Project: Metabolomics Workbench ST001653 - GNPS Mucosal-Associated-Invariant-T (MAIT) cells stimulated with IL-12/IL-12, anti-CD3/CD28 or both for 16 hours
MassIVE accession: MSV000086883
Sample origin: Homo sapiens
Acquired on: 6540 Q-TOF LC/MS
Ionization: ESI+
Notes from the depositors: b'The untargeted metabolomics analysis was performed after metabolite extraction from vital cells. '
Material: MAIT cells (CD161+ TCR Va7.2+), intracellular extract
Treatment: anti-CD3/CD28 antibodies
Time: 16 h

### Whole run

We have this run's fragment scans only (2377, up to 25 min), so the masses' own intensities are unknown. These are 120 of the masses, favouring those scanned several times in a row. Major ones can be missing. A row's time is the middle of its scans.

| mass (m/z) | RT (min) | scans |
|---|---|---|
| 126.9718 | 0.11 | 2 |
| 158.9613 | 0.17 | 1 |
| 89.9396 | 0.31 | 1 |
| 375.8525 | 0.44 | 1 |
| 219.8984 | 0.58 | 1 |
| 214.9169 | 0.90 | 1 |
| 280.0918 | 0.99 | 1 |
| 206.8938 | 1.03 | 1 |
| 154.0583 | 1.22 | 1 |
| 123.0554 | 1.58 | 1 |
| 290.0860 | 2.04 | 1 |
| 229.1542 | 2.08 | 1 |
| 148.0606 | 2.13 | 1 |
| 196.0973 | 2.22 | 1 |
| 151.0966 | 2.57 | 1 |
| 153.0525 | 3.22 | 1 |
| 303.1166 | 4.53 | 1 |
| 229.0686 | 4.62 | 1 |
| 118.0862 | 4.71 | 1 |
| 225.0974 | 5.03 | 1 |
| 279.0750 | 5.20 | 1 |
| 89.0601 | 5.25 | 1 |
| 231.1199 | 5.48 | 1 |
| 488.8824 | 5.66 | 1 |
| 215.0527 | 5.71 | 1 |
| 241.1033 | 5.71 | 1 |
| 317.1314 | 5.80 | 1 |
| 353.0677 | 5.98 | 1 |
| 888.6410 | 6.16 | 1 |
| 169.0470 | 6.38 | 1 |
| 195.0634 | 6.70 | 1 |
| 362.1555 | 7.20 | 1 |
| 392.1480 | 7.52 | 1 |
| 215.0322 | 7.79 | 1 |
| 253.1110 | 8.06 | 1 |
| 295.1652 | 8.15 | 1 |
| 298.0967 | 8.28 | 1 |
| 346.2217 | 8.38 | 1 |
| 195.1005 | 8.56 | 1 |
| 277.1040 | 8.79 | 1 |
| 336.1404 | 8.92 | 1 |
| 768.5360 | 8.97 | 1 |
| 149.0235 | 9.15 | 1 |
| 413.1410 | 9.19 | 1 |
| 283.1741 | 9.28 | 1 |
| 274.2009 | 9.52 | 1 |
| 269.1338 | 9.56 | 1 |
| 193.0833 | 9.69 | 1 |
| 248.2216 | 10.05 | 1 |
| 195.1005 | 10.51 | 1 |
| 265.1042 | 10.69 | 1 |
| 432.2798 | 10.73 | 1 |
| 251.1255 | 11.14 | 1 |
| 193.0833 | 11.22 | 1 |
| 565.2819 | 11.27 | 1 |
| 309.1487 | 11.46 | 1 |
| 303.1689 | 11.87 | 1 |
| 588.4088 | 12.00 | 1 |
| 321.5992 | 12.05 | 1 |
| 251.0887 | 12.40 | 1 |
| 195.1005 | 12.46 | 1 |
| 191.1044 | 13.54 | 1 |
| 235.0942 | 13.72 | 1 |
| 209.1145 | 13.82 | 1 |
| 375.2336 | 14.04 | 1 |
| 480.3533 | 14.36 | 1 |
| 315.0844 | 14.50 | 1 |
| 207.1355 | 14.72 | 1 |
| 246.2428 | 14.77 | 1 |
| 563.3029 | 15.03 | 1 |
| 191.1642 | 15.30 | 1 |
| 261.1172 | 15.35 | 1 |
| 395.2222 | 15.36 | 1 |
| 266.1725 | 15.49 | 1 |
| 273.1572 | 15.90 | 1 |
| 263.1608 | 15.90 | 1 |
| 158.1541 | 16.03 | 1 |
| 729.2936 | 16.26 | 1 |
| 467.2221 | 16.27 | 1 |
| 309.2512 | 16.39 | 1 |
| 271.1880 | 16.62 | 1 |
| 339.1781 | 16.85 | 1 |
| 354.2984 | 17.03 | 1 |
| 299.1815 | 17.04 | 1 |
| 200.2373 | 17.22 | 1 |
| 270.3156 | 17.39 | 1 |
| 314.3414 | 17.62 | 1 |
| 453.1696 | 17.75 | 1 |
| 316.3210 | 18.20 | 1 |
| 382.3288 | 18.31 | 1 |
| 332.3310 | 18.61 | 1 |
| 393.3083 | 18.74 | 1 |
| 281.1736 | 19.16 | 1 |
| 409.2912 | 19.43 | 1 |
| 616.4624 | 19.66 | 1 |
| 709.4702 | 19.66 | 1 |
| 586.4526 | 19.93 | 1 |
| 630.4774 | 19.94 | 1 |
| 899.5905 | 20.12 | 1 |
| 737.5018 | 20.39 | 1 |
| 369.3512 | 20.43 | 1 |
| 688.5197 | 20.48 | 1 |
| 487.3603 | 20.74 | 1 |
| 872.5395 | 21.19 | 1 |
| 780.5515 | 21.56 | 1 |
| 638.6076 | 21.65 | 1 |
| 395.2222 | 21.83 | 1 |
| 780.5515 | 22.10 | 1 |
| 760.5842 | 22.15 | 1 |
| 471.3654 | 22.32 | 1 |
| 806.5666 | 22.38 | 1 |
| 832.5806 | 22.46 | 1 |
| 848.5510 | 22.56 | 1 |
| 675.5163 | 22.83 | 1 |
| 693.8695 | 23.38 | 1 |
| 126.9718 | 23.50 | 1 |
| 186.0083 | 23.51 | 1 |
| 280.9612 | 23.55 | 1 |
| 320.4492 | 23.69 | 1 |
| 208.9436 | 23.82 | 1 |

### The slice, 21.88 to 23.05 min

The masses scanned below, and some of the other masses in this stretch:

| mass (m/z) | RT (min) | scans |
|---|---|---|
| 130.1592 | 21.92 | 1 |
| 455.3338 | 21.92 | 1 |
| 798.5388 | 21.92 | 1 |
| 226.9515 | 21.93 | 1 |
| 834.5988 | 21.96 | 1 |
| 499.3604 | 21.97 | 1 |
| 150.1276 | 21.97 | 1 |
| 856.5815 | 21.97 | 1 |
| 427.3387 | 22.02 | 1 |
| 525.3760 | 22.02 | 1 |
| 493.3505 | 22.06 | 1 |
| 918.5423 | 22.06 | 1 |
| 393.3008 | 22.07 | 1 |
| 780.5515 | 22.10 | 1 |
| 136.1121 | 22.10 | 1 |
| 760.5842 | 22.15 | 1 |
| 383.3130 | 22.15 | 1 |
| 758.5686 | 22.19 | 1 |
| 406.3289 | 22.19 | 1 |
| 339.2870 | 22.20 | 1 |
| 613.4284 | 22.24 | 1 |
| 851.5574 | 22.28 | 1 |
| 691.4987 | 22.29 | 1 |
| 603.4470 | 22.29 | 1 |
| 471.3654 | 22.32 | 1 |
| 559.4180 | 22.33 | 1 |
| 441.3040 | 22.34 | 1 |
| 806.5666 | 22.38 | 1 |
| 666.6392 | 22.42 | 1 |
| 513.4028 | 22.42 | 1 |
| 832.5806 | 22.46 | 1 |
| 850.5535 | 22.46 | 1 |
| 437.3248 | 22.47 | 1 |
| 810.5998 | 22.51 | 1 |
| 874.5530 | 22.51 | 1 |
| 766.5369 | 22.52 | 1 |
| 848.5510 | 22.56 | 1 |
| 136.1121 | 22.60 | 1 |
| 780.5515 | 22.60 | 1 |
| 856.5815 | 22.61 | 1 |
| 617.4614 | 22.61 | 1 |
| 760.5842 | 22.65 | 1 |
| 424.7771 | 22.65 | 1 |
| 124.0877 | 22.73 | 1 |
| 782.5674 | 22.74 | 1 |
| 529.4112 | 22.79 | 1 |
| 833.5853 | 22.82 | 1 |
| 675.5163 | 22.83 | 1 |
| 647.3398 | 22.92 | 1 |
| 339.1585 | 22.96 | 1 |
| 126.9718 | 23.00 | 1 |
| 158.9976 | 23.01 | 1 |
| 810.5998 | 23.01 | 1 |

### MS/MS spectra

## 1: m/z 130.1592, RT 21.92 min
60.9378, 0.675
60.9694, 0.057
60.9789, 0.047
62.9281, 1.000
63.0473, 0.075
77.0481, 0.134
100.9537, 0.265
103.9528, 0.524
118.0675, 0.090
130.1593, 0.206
Best ion formula, uncertain: C8H20N+. Some main peaks are unassigned, so the spectrum may be mixed.

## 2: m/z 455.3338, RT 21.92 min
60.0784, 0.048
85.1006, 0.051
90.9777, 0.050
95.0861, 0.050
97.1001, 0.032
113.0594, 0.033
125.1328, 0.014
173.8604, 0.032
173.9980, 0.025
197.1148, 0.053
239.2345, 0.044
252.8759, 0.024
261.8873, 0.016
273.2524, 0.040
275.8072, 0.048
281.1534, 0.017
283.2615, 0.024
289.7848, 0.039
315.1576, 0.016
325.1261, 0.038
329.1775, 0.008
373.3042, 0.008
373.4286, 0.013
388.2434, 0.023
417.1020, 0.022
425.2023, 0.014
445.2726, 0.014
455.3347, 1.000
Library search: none. No confident formula. Low-mass fragments fit 125.1328 C9H17+, 95.0861 C7H11+, 85.1006 C6H13+.

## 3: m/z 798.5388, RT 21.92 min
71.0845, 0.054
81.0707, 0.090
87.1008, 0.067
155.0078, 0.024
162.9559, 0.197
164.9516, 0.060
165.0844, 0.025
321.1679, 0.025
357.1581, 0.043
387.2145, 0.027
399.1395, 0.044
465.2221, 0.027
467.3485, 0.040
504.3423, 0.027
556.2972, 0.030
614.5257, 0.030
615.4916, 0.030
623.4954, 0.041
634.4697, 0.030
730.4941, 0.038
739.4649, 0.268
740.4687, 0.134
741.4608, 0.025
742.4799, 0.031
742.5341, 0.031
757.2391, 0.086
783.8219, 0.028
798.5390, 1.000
Likely the lipid PC 34:1 (C42H82NO8P, [M+K]+). A better scan would help confirm this. Estimated probability 0.77.

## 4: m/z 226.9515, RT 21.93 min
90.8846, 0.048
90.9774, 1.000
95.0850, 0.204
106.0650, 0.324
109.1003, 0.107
Likely salt cluster ion. Estimated probability 0.97.

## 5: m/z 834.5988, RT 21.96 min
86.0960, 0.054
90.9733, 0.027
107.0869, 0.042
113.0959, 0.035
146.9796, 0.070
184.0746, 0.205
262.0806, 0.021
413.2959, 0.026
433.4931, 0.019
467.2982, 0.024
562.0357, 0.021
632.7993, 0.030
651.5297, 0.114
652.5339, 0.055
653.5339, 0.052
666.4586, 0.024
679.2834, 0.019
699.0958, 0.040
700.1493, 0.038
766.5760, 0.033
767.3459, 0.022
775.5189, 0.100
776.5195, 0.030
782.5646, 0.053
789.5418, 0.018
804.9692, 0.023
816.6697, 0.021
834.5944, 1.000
Fragments: 782.5646 C44H81NO8P+, 766.5760 C44H81NO7P+, 113.0959 C7H13O+, 86.0960 C5H12N+. Likely the lipid PC 40:6 (C48H84NO8P, [M+H]+). Estimated probability 0.75.

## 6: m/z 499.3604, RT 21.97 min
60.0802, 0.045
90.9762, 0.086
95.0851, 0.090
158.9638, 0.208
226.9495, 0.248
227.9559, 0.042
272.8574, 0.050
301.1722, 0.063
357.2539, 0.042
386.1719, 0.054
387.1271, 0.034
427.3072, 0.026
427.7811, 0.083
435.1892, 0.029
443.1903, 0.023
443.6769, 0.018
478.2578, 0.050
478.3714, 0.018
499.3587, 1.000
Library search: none. No confident formula. Low-mass fragments fit 95.0851 C7H11+, 60.0802 C3H10N+.

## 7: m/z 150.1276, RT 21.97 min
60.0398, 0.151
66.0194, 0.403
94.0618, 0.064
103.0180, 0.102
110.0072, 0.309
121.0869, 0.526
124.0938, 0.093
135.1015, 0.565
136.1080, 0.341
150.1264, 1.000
The ion is C10H16N+. Some main peaks are unassigned, so the spectrum may be mixed.

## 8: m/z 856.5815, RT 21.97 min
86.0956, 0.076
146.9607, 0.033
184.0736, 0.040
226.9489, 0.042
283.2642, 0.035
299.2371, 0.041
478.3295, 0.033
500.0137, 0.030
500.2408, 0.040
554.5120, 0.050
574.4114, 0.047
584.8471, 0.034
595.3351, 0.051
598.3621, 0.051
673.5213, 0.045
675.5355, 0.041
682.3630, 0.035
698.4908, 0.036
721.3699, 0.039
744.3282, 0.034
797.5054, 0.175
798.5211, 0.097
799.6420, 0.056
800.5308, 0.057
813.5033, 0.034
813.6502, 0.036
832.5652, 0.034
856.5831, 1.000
Comes out with scan 5, and the two masses fit one molecule, C48H84NO8P, as [M+H]+ there and [M+Na]+ here. Assigned ions: 797.5054 C45H75NaO8P+, 673.5213 C45H69O4+, 598.3621 C33H54NNaO5P+, 595.3351 C30H53NaO8P+, 554.5120 C34H68NO4+, 86.0956 C5H12N+. Likely the lipid PC 40:6 (C48H84NO8P, [M+Na]+). Estimated probability 0.72.

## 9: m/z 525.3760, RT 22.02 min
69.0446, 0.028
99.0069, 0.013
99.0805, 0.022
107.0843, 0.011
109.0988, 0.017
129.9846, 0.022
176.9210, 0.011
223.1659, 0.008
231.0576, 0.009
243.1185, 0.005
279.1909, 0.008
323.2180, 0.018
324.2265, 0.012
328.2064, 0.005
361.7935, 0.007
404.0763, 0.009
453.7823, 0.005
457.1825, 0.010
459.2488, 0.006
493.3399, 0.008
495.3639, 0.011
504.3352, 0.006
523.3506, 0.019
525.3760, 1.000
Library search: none. No confident formula. Precursor loses CH2O to 495.3639. Low-mass fragments fit 99.0805 C6H11O+, 99.0069 C4H3O3+, 69.0446 C3H5N2+.

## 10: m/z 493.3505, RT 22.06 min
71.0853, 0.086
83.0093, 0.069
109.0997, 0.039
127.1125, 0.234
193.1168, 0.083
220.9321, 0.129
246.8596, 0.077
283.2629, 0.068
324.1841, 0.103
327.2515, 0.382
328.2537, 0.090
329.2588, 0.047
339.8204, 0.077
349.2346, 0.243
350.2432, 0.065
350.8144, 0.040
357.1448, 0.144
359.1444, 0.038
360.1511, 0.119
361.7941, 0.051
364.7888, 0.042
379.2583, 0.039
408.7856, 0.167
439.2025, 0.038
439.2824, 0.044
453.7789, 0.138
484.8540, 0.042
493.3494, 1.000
Fragment formulas: 349.2346 C19H34NaO4+, 127.1125 C8H15O+, 71.0853 C5H11+. Best ion formula, uncertain: C27H50NaO6+.

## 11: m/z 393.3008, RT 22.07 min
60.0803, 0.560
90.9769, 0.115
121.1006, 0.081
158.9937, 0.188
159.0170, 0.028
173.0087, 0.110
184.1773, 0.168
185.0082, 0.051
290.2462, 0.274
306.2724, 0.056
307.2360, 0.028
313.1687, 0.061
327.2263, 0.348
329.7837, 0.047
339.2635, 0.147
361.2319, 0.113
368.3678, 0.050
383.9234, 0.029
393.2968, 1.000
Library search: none. No confident formula. Low-mass fragments fit 173.0087 C6H5O6+, 121.1006 C9H13+, 60.0803 C3H10N+.

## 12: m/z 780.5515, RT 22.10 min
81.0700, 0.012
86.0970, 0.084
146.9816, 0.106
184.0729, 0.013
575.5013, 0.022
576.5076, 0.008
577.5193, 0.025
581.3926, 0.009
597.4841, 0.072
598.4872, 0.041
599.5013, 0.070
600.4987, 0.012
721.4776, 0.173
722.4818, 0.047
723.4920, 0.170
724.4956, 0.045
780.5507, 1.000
Assigned ions: 723.4920 C39H73NaO8P+, 721.4776 C39H71NaO8P+. Ion C42H80NNaO8P+, likely [M+Na]+ of C42H80NO8P; structure open. Estimated probability 0.72. Likely class: Glycerophospholipids.

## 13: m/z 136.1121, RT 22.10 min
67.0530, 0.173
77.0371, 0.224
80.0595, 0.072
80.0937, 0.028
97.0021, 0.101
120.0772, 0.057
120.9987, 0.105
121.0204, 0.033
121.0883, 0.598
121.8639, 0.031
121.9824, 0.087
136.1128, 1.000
The ion is C9H14N+. A better scan would help confirm this.

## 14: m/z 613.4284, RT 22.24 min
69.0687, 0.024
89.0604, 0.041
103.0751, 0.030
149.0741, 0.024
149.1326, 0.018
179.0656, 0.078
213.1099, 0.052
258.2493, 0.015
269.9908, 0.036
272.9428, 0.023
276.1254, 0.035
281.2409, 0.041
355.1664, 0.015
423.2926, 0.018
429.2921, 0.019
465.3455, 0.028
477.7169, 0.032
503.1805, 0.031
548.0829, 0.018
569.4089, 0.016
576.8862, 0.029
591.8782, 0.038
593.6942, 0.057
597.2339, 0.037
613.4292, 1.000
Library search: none. No confident formula. Low-mass fragments fit 149.1326 C11H17+, 89.0604 C4H9O2+. Commonly read as 89.0604 (polyethylene glycol unit), though other structures fit.

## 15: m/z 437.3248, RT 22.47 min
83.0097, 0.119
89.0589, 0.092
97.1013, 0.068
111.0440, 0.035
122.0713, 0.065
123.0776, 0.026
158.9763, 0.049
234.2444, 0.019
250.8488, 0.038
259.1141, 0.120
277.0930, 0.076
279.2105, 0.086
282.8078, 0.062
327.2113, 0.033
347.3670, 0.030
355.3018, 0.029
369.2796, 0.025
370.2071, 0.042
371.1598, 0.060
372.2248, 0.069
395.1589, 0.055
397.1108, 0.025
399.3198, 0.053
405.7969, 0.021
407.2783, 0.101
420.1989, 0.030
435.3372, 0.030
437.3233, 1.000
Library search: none. No confident formula. Precursor loses C8H13NO5 to 234.2444. Low-mass fragments fit 97.1013 C7H13+, 89.0589 C4H9O2+. Commonly read as 89.0589 (polyethylene glycol unit), though other structures fit.

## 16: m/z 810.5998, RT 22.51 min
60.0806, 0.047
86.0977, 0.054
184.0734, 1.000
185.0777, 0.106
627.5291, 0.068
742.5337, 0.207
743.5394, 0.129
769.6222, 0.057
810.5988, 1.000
Assigned ions: 743.5394 C45H76O6P+, 742.5337 C41H77NO8P+, 184.0734 C5H15NO4P+, 60.0806 C3H10N+. PC 38:4, C46H84NO8P, [M+H]+; phosphatidylcholine by its class-specific fragments.

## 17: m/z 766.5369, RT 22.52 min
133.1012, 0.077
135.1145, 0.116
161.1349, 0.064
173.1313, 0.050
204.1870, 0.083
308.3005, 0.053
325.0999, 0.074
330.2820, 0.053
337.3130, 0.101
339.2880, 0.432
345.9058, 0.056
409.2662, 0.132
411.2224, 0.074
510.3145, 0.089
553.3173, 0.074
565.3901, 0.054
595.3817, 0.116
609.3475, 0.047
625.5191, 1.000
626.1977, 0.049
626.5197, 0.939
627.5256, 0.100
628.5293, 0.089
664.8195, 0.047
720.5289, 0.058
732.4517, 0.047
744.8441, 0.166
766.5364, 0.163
Peaks explained: 628.5293 C40H70NO4+, 339.2880 C21H39O3+. Lipid: PE 38:5 (C43H76NO8P, [M+H]+). Sum composition; the individual chains are not resolved.

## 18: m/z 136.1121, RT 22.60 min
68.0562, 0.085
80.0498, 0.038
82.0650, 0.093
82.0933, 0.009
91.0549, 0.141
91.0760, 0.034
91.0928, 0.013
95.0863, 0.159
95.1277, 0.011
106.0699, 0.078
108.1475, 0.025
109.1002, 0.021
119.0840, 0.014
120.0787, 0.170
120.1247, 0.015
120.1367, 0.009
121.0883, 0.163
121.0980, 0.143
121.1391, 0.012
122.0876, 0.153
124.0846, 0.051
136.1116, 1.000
Fragment formulas: 95.0863 C7H11+, 91.0549 C7H7+, 82.0650 C5H8N+, 80.0498 C5H6N+. The ion is C9H14N+.

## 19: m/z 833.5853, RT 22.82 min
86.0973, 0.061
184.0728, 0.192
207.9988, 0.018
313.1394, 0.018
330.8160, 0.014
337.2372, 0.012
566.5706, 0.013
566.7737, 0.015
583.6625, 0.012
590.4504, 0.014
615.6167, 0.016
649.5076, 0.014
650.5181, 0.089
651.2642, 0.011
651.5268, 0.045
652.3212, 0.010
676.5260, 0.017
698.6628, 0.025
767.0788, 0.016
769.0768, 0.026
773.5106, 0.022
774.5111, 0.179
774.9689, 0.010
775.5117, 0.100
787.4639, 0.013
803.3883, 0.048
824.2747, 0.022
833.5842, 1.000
Best ion formula, uncertain: C46H84NNaO8P+. What was isolated is the M+1 isotope of that ion. Estimated probability 0.58.

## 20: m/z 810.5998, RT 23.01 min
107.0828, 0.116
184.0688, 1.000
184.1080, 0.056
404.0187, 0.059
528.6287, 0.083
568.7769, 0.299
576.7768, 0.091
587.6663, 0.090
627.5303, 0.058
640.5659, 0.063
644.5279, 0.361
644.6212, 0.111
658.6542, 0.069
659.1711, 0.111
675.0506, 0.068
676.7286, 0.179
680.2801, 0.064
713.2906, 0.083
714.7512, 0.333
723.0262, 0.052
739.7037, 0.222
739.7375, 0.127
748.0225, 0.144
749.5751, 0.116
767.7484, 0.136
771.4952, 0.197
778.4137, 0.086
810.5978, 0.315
The ion is C46H85NO8P+.

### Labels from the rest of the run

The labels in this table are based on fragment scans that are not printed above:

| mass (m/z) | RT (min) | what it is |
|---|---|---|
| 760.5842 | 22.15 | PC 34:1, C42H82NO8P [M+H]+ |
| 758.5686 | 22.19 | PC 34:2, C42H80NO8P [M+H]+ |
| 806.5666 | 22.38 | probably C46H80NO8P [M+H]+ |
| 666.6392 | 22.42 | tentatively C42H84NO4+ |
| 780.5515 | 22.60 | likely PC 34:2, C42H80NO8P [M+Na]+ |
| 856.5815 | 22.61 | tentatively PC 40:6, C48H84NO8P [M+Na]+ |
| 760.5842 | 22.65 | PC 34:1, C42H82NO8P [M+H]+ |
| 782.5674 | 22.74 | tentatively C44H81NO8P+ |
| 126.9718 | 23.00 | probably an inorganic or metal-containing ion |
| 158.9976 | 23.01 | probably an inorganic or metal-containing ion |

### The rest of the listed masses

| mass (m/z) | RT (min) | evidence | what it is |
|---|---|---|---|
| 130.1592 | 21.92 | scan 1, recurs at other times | tentatively C8H20N+ (the spectrum may be mixed) (perhaps background, or a peak's tail) |
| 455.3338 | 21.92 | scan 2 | unknown |
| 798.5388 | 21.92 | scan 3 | likely PC 34:1, C42H82NO8P [M+K]+ |
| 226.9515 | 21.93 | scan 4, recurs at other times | probably a salt cluster ion (perhaps background, or a peak's tail) |
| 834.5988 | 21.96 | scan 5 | likely PC 40:6, C48H84NO8P [M+H]+ |
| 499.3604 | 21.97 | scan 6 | unknown |
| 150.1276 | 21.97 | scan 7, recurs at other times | probably C10H16N+ (the spectrum may be mixed) (perhaps background, or a peak's tail) |
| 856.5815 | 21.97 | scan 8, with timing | probably [M+Na]+ of the molecule that gives 834.5988 (likely PC 40:6) |
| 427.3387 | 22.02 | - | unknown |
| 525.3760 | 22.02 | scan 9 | unknown |
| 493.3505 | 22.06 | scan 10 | tentatively C27H50NaO6+ |
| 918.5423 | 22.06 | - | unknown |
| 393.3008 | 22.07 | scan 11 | unknown |
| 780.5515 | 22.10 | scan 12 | probably C42H80NO8P [M+Na]+ |
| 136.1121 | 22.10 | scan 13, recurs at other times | probably C9H14N+ (perhaps background, or a peak's tail) |
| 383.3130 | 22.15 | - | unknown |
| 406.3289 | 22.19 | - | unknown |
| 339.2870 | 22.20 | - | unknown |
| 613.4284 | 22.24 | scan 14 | unknown |
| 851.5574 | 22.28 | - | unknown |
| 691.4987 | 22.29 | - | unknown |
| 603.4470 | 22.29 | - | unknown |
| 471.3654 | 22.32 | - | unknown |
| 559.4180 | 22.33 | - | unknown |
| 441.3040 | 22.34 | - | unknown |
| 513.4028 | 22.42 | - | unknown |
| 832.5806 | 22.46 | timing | probably [M+Na]+ of the molecule that gives 810.5998 (PC 38:4) |
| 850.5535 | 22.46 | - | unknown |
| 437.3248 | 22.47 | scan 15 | unknown |
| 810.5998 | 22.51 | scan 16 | PC 38:4, C46H84NO8P [M+H]+ |
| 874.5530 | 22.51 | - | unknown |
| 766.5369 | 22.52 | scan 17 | PE 38:5, C43H76NO8P [M+H]+ |
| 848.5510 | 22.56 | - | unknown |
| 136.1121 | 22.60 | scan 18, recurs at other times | probably C9H14N+ (perhaps background, or a peak's tail) |
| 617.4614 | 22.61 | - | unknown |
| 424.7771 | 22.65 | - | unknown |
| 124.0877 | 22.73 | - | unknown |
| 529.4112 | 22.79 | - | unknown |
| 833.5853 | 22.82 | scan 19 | perhaps an isotope peak of C46H84NNaO8P+ |
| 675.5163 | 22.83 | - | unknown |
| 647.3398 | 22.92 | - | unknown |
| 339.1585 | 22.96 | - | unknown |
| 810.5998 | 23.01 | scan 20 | probably C46H85NO8P+ |

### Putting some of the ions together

- At 21.96 min, 2 masses probably come from one molecule, likely PC 40:6 (C48H84NO8P): 834.5988 [M+H]+ and 856.5815 [M+Na]+.
- At 22.51 min, 2 masses probably come from one molecule, PC 38:4 (C46H84NO8P): 810.5998 [M+H]+ and 832.5806 [M+Na]+.